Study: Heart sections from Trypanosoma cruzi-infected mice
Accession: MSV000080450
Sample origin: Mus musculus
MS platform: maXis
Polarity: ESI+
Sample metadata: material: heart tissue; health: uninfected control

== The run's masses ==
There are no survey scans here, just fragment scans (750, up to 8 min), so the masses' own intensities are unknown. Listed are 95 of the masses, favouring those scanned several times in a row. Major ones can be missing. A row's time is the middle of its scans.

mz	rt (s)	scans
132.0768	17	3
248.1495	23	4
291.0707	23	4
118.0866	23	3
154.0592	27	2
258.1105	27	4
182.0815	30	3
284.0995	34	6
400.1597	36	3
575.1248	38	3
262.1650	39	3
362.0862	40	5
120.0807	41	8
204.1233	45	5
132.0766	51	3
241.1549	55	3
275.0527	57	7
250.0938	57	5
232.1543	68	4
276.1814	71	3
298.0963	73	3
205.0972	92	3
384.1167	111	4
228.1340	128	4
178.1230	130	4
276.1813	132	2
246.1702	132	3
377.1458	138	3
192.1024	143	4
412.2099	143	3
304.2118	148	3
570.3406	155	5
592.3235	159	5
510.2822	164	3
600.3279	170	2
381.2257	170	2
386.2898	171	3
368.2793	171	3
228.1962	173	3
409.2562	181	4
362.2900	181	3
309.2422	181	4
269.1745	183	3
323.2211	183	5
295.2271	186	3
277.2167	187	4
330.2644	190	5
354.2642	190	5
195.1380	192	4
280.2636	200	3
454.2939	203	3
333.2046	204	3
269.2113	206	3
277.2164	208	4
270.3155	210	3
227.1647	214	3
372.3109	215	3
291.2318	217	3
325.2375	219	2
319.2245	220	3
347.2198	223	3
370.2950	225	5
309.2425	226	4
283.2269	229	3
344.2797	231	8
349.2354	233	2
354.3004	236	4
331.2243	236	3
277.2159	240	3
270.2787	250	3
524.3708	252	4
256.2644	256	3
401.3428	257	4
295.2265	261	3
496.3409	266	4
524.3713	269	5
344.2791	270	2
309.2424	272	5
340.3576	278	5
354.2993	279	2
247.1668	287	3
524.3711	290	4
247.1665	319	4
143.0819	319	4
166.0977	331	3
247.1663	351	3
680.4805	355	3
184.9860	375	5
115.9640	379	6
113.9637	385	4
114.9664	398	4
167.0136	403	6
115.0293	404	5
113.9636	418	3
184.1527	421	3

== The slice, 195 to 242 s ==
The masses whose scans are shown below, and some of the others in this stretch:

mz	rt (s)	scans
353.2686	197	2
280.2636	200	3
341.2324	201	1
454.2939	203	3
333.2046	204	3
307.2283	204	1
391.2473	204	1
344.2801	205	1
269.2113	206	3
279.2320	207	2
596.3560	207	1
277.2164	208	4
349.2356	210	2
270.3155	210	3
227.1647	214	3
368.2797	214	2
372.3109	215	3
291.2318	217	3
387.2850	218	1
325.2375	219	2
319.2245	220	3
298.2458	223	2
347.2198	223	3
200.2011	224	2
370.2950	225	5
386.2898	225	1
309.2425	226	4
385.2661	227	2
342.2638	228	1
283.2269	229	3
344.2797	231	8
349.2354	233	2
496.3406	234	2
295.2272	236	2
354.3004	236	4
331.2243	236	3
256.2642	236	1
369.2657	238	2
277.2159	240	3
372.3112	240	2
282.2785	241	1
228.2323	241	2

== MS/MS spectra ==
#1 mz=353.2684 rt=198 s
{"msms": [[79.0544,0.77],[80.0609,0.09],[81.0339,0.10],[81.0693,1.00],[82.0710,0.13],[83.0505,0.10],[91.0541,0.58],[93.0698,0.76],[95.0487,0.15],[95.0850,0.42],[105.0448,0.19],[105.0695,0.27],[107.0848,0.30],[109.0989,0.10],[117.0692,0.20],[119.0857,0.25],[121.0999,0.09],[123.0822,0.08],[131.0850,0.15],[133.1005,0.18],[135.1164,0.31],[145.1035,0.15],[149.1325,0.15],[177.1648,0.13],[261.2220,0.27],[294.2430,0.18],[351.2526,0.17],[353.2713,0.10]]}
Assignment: Likely formula C21H36O4 ([M+H]+, ion C21H37O4+). (p = 0.84).
Peaks: 353.2713 precursor; 261.2220 C18H29O+ (C3H8O3 lost); 177.1648 C13H21+ (C8H16O4 lost); 149.1325 C11H17+; 135.1164 C10H15+; 133.1005 C10H13+; 131.0850 C10H11+; 121.0999 C9H13+; 119.0857 C9H11+; 117.0692 C9H9+; 107.0848 C8H11+; 105.0695 C8H9+; 95.0850 C7H11+; 95.0487 C6H7O+; 93.0698 C7H9+; 91.0541 C7H7+; 83.0505 C5H7O+; 81.0693 C6H9+; 81.0339 C5H5O+; 79.0544 C6H7+

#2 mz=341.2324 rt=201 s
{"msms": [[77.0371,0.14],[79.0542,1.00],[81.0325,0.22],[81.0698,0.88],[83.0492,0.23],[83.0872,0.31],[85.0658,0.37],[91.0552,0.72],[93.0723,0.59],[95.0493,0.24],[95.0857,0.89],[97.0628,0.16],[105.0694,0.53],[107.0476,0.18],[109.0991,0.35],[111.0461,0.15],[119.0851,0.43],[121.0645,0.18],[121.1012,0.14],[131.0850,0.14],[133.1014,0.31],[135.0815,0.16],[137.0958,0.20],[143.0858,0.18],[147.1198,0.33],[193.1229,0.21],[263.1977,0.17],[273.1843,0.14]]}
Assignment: The ion is C19H33O5+. (p = 0.91).
Peaks: 273.1843 C18H25O2+; 263.1977 C17H27O2+ (C2H6O3 lost); 193.1229 C12H17O2+ (C7H16O3 lost); 143.0858 C11H11+; 137.0958 C9H13O+; 135.0815 C9H11O+; 133.1014 C10H13+; 131.0850 C10H11+; 121.1012 C9H13+; 121.0645 C8H9O+; 119.0851 C9H11+; 107.0476 C7H7O+; 105.0694 C8H9+; 95.0857 C7H11+; 95.0493 C6H7O+; 91.0552 C7H7+; 85.0658 C5H9O+; 83.0492 C5H7O+; 81.0698 C6H9+; 81.0325 C5H5O+; 79.0542 C6H7+; 77.0371 C6H5+

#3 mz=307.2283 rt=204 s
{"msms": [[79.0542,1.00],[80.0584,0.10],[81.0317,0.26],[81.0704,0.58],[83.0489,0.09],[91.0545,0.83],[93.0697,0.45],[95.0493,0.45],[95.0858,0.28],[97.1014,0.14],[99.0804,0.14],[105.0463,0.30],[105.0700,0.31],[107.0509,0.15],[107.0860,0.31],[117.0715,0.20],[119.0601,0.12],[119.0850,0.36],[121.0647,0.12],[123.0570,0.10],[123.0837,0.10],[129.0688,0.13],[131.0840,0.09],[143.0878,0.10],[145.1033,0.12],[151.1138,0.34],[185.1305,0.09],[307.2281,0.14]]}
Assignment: The ion is C19H31O3+. (p = 1.00).
Peaks: 307.2281 precursor; 131.0840 C10H11+ (C9H20O3 lost); 129.0688 C10H9+; 121.0647 C8H9O+ (C11H22O2 lost); 119.0850 C9H11+ (C10H20O3 lost); 107.0860 C8H11+; 105.0700 C8H9+; 99.0804 C6H11O+; 97.1014 C7H13+; 95.0858 C7H11+; 95.0493 C6H7O+; 93.0697 C7H9+; 91.0545 C7H7+; 83.0489 C5H7O+; 81.0704 C6H9+; 79.0542 C6H7+

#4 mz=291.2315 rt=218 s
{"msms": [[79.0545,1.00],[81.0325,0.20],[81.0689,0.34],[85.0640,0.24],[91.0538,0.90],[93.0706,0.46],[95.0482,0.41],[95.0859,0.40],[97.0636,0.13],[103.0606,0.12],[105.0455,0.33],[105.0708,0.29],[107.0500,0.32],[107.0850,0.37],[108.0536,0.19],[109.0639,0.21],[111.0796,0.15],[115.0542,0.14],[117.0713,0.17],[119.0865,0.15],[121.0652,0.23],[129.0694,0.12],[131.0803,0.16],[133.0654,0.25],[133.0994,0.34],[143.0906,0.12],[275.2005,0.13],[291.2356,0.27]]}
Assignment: The ion is C19H31O2+. (p = 0.99).
Peaks: 275.2005 C18H27O2+ (CH4 lost); 133.0994 C10H13+ (C9H18O2 lost); 133.0654 C9H9O+ (C10H22O lost); 129.0694 C10H9+; 121.0652 C8H9O+ (C11H22O lost); 119.0865 C9H11+ (C10H20O2 lost); 117.0713 C9H9+ (C10H22O2 lost); 115.0542 C9H7+; 111.0796 C7H11O+ (C12H20O lost); 109.0639 C7H9O+ (C12H22O lost); 107.0850 C8H11+ (C11H20O2 lost); 107.0500 C7H7O+ (C12H24O lost); 105.0708 C8H9+ (C11H22O2 lost); 97.0636 C6H9O+ (C13H22O lost); 95.0859 C7H11+ (C12H20O2 lost); 95.0482 C6H7O+ (C13H24O lost); 93.0706 C7H9+ (C12H22O2 lost); 91.0538 C7H7+; 85.0640 C5H9O+; 81.0689 C6H9+; 81.0325 C5H5O+; 79.0545 C6H7+

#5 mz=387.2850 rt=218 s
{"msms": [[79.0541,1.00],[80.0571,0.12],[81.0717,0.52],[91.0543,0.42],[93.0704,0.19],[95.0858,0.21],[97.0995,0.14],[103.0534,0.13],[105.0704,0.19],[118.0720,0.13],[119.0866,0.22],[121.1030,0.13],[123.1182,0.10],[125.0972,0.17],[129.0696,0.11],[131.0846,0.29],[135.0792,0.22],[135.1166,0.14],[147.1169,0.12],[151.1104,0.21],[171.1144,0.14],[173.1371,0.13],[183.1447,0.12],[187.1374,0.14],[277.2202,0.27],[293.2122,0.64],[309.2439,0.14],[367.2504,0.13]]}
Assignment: Tentative composition C25H39O3+. This scan alone may not settle the call. (p = 0.66).
Peaks: 309.2439 C19H33O3+ (C6H6 lost); 293.2122 C18H29O3+ (C7H10 lost); 151.1104 C10H15O+; 147.1169 C11H15+; 135.1166 C10H15+; 135.0792 C9H11O+; 131.0846 C10H11+; 129.0696 C10H9+; 125.0972 C8H13O+; 123.1182 C9H15+; 119.0866 C9H11+; 105.0704 C8H9+; 103.0534 C8H7+; 97.0995 C7H13+; 95.0858 C7H11+; 93.0704 C7H9+; 91.0543 C7H7+; 79.0541 C6H7+

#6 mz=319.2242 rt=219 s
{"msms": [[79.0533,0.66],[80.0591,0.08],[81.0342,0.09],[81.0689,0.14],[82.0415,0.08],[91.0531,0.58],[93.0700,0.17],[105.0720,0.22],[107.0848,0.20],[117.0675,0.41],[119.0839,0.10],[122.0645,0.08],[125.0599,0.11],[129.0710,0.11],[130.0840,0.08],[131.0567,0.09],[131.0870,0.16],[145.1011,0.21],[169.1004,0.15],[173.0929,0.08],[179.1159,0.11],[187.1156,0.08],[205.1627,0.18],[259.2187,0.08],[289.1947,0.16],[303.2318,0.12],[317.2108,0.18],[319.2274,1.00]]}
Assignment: Tentative composition C20H31O3+.

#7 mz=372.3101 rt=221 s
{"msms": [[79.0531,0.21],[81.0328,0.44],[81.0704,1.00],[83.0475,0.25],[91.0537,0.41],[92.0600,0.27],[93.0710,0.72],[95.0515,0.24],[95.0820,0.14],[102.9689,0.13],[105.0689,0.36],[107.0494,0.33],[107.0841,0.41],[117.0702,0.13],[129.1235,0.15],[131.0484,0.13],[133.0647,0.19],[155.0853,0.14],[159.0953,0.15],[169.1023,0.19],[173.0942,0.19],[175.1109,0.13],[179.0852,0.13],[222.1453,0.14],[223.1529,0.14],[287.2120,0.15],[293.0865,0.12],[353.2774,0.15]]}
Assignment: Tentative composition C21H42NO4+. This scan alone may not settle the call. (p = 0.84).
Peaks: 175.1109 C12H15O+; 173.0942 C12H13O+; 169.1023 C13H13+; 155.0853 C12H11+; 133.0647 C9H9O+; 131.0484 C9H7O+; 117.0702 C9H9+; 107.0841 C8H11+; 107.0494 C7H7O+; 105.0689 C8H9+; 93.0710 C7H9+; 91.0537 C7H7+; 83.0475 C5H7O+; 81.0704 C6H9+; 81.0328 C5H5O+; 79.0531 C6H7+

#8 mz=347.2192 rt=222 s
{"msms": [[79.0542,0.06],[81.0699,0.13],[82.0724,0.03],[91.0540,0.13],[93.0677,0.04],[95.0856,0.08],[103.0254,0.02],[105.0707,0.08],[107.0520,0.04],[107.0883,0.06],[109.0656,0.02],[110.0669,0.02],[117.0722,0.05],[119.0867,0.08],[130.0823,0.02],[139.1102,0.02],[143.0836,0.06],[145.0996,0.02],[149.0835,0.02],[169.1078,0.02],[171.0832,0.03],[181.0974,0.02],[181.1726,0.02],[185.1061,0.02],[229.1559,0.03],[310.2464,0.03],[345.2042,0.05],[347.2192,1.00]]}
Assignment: The ion is C19H32NaO4+. This ion alone may not settle the call. (p = 0.98).
Peaks: 347.2192 precursor; 229.1559 C14H22NaO+ (C5H10O3 lost); 119.0867 C9H11+; 109.0656 C7H9O+; 105.0707 C8H9+; 95.0856 C7H11+; 91.0540 C7H7+; 81.0699 C6H9+; 79.0542 C6H7+

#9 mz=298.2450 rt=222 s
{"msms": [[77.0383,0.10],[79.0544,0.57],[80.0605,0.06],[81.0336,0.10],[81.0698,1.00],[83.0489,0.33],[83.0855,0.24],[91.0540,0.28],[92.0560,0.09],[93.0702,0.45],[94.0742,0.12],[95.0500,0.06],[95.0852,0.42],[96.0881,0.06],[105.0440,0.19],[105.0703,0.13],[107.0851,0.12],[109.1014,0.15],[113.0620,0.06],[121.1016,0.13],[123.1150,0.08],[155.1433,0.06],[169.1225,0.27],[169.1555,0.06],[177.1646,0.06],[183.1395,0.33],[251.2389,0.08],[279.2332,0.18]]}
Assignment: Tentative composition C18H33O3+. The selected precursor is its M+1 isotope peak. (p = 0.84)

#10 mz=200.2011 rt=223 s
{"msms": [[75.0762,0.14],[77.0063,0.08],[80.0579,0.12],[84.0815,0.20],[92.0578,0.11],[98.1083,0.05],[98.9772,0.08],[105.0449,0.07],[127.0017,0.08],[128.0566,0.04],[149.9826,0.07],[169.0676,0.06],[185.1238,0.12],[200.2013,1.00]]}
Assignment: Tentative composition C12H26NO+.

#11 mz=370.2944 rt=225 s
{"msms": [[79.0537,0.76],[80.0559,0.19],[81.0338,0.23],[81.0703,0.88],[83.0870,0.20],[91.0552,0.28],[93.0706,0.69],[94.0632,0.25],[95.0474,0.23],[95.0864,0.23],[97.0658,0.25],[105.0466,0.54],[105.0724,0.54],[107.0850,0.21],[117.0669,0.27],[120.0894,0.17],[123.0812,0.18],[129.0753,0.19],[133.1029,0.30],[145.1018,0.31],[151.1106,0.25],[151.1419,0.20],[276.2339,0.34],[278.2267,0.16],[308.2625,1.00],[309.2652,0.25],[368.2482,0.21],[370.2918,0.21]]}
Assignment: Tentative composition C21H40NO4+.

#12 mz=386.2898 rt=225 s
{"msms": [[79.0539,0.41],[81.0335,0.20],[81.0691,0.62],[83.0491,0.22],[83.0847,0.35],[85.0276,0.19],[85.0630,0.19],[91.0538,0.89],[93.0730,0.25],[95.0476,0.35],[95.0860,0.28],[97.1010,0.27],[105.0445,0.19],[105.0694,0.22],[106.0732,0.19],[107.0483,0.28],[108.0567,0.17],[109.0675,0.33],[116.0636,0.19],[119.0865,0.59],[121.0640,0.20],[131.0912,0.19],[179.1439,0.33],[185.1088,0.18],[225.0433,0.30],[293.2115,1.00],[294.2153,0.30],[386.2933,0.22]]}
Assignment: Tentative composition C21H40NO5+. (p = 0.76).
Peaks: 386.2933 precursor; 293.2115 C18H29O3+; 179.1439 C12H19O+; 121.0640 C8H9O+; 119.0865 C9H11+; 107.0483 C7H7O+; 105.0694 C8H9+; 97.1010 C7H13+; 95.0860 C7H11+; 95.0476 C6H7O+; 91.0538 C7H7+; 85.0276 C4H5O2+; 83.0847 C6H11+; 83.0491 C5H7O+; 81.0691 C6H9+; 81.0335 C5H5O+; 79.0539 C6H7+

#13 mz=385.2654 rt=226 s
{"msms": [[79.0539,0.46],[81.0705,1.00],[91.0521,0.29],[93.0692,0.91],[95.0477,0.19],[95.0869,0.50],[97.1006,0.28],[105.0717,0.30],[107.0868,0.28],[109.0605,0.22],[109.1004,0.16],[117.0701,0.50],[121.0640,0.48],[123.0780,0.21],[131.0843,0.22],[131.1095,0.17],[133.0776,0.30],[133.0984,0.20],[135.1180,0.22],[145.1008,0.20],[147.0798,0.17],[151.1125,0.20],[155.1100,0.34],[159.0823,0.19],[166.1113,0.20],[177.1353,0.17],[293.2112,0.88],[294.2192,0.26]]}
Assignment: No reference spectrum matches. No formula scored well. Fragments with one fitting formula: 135.1180 C10H15+, 117.0701 C9H9+, 107.0868 C8H11+, 97.1006 C7H13+, 95.0869 C7H11+, 81.0705 C6H9+.

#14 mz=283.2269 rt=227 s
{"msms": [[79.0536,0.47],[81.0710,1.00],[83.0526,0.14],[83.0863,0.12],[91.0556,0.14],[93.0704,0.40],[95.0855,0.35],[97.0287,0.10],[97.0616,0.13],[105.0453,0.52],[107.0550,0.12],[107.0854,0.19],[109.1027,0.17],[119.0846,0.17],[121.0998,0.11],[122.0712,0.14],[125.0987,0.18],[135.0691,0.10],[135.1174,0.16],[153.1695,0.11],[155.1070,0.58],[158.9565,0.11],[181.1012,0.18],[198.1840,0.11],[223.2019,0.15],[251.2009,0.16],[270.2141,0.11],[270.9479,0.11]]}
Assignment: Tentative composition C17H31O3+. (p = 0.87).
Peaks: 251.2009 C16H27O2+ (CH4O lost); 155.1070 C9H15O2+ (C8H16O lost); 135.1174 C10H15+ (C7H16O3 lost); 121.0998 C9H13+ (C8H18O3 lost); 119.0846 C9H11+; 109.1027 C8H13+ (C9H18O3 lost); 107.0854 C8H11+ (C9H20O3 lost); 97.0287 C5H5O2+ (C12H26O lost); 95.0855 C7H11+ (C10H20O3 lost); 93.0704 C7H9+ (C10H22O3 lost); 91.0556 C7H7+; 83.0863 C6H11+; 81.0710 C6H9+; 79.0536 C6H7+

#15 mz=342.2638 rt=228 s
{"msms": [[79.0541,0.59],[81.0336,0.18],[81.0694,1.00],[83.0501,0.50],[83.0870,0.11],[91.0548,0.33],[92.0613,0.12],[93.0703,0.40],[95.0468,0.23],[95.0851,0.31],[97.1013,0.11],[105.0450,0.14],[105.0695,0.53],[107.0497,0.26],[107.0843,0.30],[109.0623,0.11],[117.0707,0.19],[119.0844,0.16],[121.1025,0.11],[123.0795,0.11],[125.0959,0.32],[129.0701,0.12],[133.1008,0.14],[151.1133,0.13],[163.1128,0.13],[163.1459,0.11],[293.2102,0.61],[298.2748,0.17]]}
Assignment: Likely formula C19H32O4 ([M+NH4]+, ion C19H36NO4+). (p = 0.91).
Peaks: 298.2748 C18H36NO2+ (CO2 lost); 293.2102 C18H29O3+; 163.1128 C11H15O+; 133.1008 C10H13+; 129.0701 C10H9+; 125.0959 C8H13O+; 123.0795 C8H11O+; 121.1025 C9H13+; 119.0844 C9H11+; 117.0707 C9H9+; 107.0843 C8H11+; 107.0497 C7H7O+; 105.0695 C8H9+; 97.1013 C7H13+; 95.0851 C7H11+; 93.0703 C7H9+; 91.0548 C7H7+; 83.0870 C6H11+; 83.0501 C5H7O+; 81.0694 C6H9+; 81.0336 C5H5O+; 79.0541 C6H7+

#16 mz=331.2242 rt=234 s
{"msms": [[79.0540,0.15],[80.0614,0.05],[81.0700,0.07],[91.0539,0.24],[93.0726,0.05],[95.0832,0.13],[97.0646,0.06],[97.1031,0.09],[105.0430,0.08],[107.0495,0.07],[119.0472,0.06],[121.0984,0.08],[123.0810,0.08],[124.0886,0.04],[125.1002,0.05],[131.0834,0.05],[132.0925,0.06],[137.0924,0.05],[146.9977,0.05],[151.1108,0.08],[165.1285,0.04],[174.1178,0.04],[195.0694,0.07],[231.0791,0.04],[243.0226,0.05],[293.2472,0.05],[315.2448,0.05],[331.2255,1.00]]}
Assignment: Tentative composition C21H31O3+. This scan alone may not settle the call.

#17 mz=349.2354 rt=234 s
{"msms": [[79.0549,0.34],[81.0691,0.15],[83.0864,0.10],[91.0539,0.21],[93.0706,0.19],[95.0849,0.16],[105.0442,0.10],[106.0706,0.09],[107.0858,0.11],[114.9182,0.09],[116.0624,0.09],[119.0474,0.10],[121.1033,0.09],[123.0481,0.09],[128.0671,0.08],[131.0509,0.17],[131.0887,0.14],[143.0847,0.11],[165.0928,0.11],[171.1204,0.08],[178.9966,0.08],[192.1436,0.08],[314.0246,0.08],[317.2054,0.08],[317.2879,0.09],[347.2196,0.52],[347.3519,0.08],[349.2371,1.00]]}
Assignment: Tentative composition C19H34NaO4+. This ion alone may not settle the call.

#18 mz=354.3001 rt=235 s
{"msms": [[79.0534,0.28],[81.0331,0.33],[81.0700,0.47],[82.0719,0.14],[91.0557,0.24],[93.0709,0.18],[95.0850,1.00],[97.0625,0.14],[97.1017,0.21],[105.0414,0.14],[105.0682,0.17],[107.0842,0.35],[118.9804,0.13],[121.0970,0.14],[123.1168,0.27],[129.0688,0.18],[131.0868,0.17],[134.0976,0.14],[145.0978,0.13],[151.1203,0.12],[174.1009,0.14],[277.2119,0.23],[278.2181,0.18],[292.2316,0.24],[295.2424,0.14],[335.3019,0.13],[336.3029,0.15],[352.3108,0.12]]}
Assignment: The ion is C21H40NO3+. (p = 0.96).
Peaks: 134.0976 C9H12N+; 131.0868 C10H11+; 129.0688 C10H9+; 123.1168 C9H15+; 107.0842 C8H11+; 105.0682 C8H9+; 97.1017 C7H13+; 95.0850 C7H11+; 93.0709 C7H9+; 91.0557 C7H7+; 81.0700 C6H9+; 81.0331 C5H5O+; 79.0534 C6H7+

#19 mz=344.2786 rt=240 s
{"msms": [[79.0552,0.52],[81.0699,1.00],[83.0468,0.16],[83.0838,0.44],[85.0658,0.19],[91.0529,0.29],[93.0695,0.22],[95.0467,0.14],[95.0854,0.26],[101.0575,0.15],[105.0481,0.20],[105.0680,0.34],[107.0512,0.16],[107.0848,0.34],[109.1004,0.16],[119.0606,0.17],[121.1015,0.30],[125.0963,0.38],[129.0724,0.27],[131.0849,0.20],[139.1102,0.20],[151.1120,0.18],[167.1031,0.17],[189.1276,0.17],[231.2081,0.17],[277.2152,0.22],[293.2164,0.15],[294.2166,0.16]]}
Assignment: Likely formula C19H34O4 ([M+NH4]+, ion C19H38NO4+). (p = 0.86).
Peaks: 277.2152 C18H29O2+; 231.2081 C17H27+; 189.1276 C13H17O+; 151.1120 C10H15O+; 139.1102 C9H15O+; 131.0849 C10H11+; 125.0963 C8H13O+; 121.1015 C9H13+; 109.1004 C8H13+; 107.0848 C8H11+; 95.0854 C7H11+; 93.0695 C7H9+; 91.0529 C7H7+; 85.0658 C5H9O+; 81.0699 C6H9+; 79.0552 C6H7+

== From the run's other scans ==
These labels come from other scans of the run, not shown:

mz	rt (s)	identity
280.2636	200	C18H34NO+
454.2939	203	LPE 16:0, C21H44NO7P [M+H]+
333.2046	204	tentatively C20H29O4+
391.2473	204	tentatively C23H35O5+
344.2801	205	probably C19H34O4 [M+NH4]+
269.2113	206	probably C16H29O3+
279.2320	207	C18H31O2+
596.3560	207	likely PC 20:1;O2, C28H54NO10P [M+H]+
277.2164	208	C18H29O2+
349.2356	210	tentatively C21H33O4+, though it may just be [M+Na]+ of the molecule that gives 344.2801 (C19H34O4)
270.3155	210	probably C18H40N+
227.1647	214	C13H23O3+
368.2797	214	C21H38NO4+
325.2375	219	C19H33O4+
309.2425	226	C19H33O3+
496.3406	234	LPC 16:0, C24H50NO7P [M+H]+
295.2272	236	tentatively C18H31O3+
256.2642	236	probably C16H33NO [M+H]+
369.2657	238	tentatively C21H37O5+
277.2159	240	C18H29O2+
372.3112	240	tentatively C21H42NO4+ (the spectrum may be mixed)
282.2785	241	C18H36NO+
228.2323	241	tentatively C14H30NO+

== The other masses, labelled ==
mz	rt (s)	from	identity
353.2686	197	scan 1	probably C21H36O4 [M+H]+
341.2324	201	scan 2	C19H33O5+
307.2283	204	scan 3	C19H31O3+
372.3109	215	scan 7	tentatively C21H42NO4+
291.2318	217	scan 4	C19H31O2+
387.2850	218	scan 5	tentatively C25H39O3+
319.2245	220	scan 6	tentatively C20H31O3+
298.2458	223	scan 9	perhaps an isotope peak of C18H33O3+
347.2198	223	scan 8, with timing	probably [M+Na]+ of the molecule that gives 342.2638 (C19H32O4)
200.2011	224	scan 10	tentatively C12H26NO+
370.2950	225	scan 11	tentatively C21H40NO4+
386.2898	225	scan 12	tentatively C21H40NO5+
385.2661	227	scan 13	unlabelled
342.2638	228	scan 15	probably C19H32O4 [M+NH4]+
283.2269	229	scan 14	tentatively C17H31O3+
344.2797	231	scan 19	probably C19H34O4 [M+NH4]+
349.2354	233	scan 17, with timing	probably [M+Na]+ of the molecule that gives 344.2797 (C19H34O4)
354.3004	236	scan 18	C21H40NO3+
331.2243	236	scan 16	tentatively C21H31O3+

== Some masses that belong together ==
- At 228 s, 2 masses probably come from one molecule, C19H32O4: 342.2638 [M+NH4]+ and 347.2198 [M+Na]+.
- At 231 s, 2 masses probably come from one molecule, C19H34O4: 344.2797 [M+NH4]+ and 349.2354 [M+Na]+.